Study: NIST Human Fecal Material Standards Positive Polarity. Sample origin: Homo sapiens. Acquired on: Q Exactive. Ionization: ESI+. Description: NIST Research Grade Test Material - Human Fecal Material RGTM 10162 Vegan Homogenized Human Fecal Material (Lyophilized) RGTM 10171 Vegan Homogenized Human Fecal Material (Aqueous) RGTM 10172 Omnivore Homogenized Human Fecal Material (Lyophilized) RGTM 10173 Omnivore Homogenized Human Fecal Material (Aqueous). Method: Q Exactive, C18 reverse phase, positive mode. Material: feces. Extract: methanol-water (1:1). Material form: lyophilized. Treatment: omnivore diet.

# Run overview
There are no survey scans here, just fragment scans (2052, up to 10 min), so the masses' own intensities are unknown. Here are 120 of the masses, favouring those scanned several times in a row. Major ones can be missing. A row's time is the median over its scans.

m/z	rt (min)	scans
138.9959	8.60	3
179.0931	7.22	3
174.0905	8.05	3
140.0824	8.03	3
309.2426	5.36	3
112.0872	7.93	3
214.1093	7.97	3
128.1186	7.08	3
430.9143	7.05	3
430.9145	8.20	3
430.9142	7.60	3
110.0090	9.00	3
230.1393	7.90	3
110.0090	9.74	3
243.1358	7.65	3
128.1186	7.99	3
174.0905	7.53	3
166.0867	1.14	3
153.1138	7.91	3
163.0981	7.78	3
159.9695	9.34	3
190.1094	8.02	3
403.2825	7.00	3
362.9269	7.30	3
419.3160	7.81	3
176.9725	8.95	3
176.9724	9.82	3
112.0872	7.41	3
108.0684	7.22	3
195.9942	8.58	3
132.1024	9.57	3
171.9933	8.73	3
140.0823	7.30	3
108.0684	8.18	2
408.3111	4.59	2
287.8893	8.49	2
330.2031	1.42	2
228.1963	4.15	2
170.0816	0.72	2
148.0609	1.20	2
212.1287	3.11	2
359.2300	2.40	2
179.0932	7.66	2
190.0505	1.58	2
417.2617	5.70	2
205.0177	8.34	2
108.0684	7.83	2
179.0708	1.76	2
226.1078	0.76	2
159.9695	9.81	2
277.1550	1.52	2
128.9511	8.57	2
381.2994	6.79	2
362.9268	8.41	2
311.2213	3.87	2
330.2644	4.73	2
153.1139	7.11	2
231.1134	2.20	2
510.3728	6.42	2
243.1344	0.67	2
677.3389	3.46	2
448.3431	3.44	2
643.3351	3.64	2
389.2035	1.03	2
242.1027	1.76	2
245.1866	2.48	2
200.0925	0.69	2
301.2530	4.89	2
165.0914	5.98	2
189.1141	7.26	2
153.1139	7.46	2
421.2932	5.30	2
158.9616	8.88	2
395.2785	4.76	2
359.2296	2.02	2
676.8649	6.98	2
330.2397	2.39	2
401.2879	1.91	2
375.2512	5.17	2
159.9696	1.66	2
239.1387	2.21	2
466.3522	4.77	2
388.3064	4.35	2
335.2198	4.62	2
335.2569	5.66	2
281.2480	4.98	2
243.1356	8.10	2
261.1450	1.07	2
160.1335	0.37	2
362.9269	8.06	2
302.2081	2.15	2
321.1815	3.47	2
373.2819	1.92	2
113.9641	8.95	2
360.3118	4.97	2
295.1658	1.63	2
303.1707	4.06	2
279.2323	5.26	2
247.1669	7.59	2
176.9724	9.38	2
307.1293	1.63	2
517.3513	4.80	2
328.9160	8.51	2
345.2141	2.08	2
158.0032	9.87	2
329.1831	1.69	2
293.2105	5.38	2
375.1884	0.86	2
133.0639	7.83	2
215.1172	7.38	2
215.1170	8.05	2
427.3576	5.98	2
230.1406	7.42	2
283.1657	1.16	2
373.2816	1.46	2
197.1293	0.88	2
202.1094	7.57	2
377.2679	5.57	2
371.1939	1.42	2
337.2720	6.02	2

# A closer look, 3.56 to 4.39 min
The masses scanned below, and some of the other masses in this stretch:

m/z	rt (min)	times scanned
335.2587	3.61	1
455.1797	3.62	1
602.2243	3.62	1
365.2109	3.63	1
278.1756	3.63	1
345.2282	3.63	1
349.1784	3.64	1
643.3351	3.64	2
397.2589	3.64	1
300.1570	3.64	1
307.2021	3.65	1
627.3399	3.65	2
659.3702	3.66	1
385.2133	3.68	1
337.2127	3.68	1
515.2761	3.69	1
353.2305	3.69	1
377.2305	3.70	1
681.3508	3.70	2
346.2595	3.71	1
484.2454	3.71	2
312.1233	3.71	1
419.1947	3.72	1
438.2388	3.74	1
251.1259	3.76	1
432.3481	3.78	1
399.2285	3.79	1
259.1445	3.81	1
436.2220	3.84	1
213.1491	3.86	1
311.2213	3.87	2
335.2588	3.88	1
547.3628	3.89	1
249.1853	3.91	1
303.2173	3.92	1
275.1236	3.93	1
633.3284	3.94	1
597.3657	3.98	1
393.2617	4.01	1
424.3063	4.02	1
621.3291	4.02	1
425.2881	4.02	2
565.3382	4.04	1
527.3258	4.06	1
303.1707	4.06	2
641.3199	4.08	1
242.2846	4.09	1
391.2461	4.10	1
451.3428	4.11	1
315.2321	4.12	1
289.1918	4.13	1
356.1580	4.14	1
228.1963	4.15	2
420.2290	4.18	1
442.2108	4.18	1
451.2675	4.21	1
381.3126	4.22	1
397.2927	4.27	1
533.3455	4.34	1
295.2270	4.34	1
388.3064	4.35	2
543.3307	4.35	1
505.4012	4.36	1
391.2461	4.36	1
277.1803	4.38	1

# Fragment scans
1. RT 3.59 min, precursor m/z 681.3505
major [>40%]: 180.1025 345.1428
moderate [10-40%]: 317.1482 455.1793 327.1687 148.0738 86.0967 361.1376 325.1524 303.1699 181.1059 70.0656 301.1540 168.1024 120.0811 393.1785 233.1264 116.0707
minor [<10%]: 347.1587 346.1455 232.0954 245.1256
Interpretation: Fragments with one fitting formula: 168.1024 C9H14NO2+, 120.0811 C8H10N+, 116.0707 C5H10NO2+, 86.0967 C5H12N+, 70.0656 C4H8N+.

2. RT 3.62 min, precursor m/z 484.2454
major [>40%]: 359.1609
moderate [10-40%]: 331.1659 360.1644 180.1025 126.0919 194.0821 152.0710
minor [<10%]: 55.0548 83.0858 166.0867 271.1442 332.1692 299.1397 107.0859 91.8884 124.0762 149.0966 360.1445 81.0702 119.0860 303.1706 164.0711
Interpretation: Assigned ions: 359.1609 C19H23N2O5+, 331.1659 C18H23N2O4+, 180.1025 C10H14NO2+, 126.0919 C7H12NO+. Ion C26H34N3O6+, likely [M+H]+ of C26H33N3O6; structure open. Likely class: Tetrapyrroles and derivatives.

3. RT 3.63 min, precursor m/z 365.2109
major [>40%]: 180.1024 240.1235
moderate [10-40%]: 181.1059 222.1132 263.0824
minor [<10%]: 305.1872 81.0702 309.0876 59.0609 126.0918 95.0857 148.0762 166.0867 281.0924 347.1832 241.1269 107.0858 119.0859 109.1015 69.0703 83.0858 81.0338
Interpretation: Fragments with one fitting formula: 126.0918 C7H12NO+, 107.0858 C8H11+, 95.0857 C7H11+, 81.0702 C6H9+, 59.0609 C2H7N2+.

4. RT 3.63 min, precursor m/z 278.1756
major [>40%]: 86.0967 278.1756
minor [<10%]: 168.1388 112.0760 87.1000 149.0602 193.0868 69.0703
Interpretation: Assigned product ions: 193.0868 C11H13O3+, 168.1388 C10H18NO+, 149.0602 C9H9O2+, 112.0760 C6H10NO+, 86.0967 C5H12N+. Likely O=C(CCCCc1ccc(O)c(O)c1)N1CCCCC1 (C16H23NO3, [M+H]+).
Structure candidates for C16H23NO3 [M+H]+, most likely first:
O=C(CCCCc1ccc(O)c(O)c1)N1CCCCC1 80%
not listed 20%

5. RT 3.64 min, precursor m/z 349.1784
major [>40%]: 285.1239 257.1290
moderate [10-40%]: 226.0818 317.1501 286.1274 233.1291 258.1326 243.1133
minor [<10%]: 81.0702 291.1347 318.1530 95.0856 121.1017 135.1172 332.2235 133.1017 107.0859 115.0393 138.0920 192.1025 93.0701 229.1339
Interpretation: Fragments with one fitting formula: 135.1172 C10H15+, 133.1017 C10H13+, 121.1017 C9H13+, 95.0856 C7H11+, 81.0702 C6H9+.

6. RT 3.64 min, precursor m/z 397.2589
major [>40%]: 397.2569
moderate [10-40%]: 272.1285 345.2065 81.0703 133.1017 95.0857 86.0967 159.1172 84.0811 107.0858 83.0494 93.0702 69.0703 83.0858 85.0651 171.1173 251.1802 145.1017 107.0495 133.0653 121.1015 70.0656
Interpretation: Fragments with one fitting formula: 159.1172 C12H15+, 133.1017 C10H13+, 95.0857 C7H11+, 86.0967 C5H12N+, 81.0703 C6H9+.

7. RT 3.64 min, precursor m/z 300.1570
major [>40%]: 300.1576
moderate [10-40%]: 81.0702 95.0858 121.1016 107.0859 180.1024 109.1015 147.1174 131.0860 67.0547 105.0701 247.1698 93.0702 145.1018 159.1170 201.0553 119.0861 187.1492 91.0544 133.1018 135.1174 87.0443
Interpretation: Elutes with scan 4, and the two masses fit one molecule, C16H23NO3, as [M+H]+ there and [M+Na]+ here. Likely O=C(CCCCc1ccc(O)c(O)c1)N1CCCCC1 (C16H23NO3, [M+Na]+). Likely class: Piperidines. This ion alone may not settle the call.

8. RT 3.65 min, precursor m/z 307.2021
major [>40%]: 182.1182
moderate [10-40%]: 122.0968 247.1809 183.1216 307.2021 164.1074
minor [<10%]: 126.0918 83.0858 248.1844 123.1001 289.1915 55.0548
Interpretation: Assigned product ions: 247.1809 C15H23N2O+, 182.1182 C10H16NO2+, 164.1074 C10H14NO+, 122.0968 C8H12N+. Ion formula probably C17H27N2O3+.

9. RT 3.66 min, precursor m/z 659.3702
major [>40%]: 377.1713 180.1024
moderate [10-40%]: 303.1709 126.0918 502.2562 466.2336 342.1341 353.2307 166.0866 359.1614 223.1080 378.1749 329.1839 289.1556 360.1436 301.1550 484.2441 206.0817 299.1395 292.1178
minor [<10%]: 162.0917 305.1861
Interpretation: Fragments with one fitting formula: 126.0918 C7H12NO+.

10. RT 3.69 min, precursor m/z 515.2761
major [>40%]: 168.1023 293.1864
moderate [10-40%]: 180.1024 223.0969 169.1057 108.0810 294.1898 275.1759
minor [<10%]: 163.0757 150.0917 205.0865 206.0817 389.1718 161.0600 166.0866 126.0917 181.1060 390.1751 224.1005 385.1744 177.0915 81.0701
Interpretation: Ranked ion formulas (unconfirmed): C28H39N2O7+ 0.58. Under C28H39N2O7+: assigned product ions: 293.1864 C16H25N2O3+, 275.1759 C16H23N2O2+, 223.0969 C12H15O4+, 180.1024 C10H14NO2+, 168.1023 C9H14NO2+, 108.0810 C7H10N+.

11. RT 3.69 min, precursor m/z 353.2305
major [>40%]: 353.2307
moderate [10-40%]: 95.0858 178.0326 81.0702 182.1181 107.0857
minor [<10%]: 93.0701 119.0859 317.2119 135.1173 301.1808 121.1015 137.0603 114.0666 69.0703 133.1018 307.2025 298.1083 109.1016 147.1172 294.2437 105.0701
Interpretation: Ion C18H34NaO5+, likely [M+Na]+ of C18H34O5; structure open. A better scan would help confirm this.

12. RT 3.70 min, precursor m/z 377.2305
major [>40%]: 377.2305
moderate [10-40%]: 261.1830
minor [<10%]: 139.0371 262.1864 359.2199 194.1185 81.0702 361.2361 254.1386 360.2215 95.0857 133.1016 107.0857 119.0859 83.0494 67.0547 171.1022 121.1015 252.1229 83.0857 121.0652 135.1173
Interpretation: Fragments: 261.1830 C15H26NaO2+, 139.0371 C5H8NaO3+. Ion C20H34NaO5+, likely [M+Na]+ of C20H34O5; structure open.

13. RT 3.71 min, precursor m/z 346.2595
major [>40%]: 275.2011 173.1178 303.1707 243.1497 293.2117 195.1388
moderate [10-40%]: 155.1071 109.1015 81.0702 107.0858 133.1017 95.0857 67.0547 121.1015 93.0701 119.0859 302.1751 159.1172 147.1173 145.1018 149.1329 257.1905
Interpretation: Peaks explained: 275.2011 C18H27O2+, 173.1178 C9H17O3+. Ion C18H36NO5+, likely [M+NH4]+ of C18H32O5; structure open.

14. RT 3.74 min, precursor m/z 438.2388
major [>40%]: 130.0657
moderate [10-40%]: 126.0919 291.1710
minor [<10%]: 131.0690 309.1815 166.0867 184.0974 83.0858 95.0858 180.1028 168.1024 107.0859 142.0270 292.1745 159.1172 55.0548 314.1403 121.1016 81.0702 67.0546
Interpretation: Ion C25H32N3O4+, likely [M+H]+ of C25H31N3O4; structure open.

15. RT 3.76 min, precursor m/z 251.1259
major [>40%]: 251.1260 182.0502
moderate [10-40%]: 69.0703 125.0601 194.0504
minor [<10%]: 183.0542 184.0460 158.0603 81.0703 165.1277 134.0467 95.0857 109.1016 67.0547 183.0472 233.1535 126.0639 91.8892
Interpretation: Ion formula probably C12H20NaO4+. A better scan would help confirm this.

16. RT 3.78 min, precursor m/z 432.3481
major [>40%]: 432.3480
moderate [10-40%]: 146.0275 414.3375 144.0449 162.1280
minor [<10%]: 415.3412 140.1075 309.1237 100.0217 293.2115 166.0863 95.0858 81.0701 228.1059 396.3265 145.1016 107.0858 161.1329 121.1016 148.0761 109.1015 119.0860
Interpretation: Fragments: 414.3375 C27H44NO2+, 293.2115 C18H29O3+, 166.0863 C9H12NO2+, 162.1280 C11H16N+, 144.0449 C9H6NO+, 140.1075 C8H14NO+. Ion C27H46NO3+, likely [M+H]+ of C27H45NO3; structure open.

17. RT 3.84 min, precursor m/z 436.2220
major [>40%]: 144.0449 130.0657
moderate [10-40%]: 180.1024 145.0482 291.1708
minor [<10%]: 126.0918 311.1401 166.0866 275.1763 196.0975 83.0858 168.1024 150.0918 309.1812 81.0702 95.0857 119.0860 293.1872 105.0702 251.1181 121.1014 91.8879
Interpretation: Fragment formulas: 144.0449 C9H6NO+, 130.0657 C9H8N+. Ion formula probably C25H30N3O4+.

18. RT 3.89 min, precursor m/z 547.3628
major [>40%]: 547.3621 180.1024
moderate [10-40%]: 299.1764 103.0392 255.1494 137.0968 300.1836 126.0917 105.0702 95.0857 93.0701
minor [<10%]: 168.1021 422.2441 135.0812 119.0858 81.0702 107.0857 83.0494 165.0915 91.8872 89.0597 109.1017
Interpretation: Fragments with one fitting formula: 137.0968 C9H13O+, 126.0917 C7H12NO+, 105.0702 C8H9+, 103.0392 C4H7O3+, 95.0857 C7H11+.

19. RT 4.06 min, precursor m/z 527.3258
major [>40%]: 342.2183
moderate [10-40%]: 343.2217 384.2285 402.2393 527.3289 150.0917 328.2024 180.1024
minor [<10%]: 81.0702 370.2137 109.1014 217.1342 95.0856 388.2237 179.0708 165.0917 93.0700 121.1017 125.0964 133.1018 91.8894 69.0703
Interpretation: Fragments with one fitting formula: 165.0917 C10H13O2+, 150.0917 C9H12NO+, 109.1014 C8H13+, 95.0856 C7H11+, 81.0702 C6H9+.

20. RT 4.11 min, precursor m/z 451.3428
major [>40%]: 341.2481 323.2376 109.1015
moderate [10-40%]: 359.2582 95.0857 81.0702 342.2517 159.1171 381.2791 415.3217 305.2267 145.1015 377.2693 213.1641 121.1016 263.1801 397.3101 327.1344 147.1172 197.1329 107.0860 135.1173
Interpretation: Ion formula probably C27H47O5+. A better scan would help confirm this.

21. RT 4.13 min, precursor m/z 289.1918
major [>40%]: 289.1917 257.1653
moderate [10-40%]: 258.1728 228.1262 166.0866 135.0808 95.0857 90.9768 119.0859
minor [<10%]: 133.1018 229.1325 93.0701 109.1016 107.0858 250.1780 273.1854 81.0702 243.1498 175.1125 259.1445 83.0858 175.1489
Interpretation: Fragment formulas: 257.1653 C16H21N2O+, 166.0866 C9H12NO2+. Ion formula probably C17H25N2O2+.

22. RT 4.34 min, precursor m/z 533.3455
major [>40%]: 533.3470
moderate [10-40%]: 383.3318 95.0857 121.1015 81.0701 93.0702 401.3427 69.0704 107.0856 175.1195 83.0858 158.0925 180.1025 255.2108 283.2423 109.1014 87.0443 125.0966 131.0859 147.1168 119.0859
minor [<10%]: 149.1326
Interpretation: Ranked ion formulas (unconfirmed): C27H45N6O5+ 0.15. Fragments with one fitting formula: 121.1015 C9H13+, 95.0857 C7H11+, 93.0702 C7H9+, 81.0701 C6H9+, 69.0704 C5H9+.

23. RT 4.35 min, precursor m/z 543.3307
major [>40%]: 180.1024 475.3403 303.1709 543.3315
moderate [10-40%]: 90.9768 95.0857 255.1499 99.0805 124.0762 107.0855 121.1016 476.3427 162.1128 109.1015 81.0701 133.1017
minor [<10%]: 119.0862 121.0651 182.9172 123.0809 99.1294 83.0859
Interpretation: Fragments with one fitting formula: 124.0762 C7H10NO+, 121.1016 C9H13+, 107.0855 C8H11+, 99.0805 C6H11O+, 95.0857 C7H11+.

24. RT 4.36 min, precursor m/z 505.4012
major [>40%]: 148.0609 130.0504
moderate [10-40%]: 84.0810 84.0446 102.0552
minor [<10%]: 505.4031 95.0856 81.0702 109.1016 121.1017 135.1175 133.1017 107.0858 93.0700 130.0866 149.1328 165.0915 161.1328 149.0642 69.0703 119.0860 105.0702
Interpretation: Fragments with one fitting formula: 148.0609 C5H10NO4+, 130.0504 C5H8NO3+, 102.0552 C4H8NO2+, 84.0810 C5H10N+, 84.0446 C4H6NO+.

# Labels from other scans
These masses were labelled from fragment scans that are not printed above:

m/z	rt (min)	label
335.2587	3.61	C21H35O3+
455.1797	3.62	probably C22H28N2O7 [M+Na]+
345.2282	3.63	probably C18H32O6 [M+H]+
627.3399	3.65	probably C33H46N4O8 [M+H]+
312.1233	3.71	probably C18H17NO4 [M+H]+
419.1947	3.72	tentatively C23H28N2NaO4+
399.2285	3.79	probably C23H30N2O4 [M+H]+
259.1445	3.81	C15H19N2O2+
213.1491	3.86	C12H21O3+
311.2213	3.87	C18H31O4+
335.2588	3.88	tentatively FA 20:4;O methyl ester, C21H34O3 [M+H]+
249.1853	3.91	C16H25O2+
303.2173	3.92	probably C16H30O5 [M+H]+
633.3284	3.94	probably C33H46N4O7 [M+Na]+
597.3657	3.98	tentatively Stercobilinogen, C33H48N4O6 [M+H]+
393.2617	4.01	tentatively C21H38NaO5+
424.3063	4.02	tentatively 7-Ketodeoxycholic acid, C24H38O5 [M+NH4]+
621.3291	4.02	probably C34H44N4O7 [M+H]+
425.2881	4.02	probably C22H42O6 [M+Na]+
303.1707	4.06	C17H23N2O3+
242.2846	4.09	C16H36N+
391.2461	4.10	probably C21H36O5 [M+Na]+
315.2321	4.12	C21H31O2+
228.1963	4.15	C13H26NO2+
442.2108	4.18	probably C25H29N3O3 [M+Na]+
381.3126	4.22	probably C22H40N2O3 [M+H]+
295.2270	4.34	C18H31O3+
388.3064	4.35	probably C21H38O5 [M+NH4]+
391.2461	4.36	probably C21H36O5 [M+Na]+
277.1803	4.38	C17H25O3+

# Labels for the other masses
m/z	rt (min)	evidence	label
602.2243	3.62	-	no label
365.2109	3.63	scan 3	no label
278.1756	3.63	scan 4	likely O=C(CCCCc1ccc(O)c(O)c1)N1CCCCC1, C16H23NO3 [M+H]+
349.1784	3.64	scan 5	no label
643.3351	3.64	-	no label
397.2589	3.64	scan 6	no label
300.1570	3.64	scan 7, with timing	probably [M+Na]+ of the molecule that gives 278.1756 (likely O=C(CCCCc1ccc(O)c(O)c1)N1CCCCC1)
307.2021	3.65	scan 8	tentatively C17H27N2O3+
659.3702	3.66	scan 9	no label
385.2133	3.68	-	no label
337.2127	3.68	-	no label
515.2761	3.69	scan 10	no label
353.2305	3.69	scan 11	probably C18H34O5 [M+Na]+
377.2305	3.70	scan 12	probably C20H34O5 [M+Na]+
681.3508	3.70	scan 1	no label
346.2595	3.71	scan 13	probably C18H32O5 [M+NH4]+
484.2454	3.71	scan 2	probably C26H33N3O6 [M+H]+
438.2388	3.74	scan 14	probably C25H31N3O4 [M+H]+
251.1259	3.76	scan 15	tentatively C12H20NaO4+
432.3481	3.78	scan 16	probably C27H45NO3 [M+H]+
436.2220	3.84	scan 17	tentatively C25H30N3O4+
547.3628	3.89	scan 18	no label
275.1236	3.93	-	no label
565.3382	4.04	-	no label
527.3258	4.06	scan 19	no label
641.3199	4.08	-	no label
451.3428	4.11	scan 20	tentatively C27H47O5+
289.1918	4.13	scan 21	tentatively C17H25N2O2+
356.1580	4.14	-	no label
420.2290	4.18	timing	probably [M+H]+ of the molecule that gives 442.2108 (C25H29N3O3)
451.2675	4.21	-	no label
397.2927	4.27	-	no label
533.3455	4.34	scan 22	no label
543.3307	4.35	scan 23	no label
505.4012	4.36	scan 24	no label

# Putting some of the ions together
- At 3.63 min, 2 masses probably come from one molecule, likely O=C(CCCCc1ccc(O)c(O)c1)N1CCCCC1 (C16H23NO3): 278.1756 [M+H]+ and 300.1570 [M+Na]+.
- At 4.18 min, 2 masses probably come from one molecule, C25H29N3O3: 442.2108 [M+Na]+ and 420.2290 [M+H]+.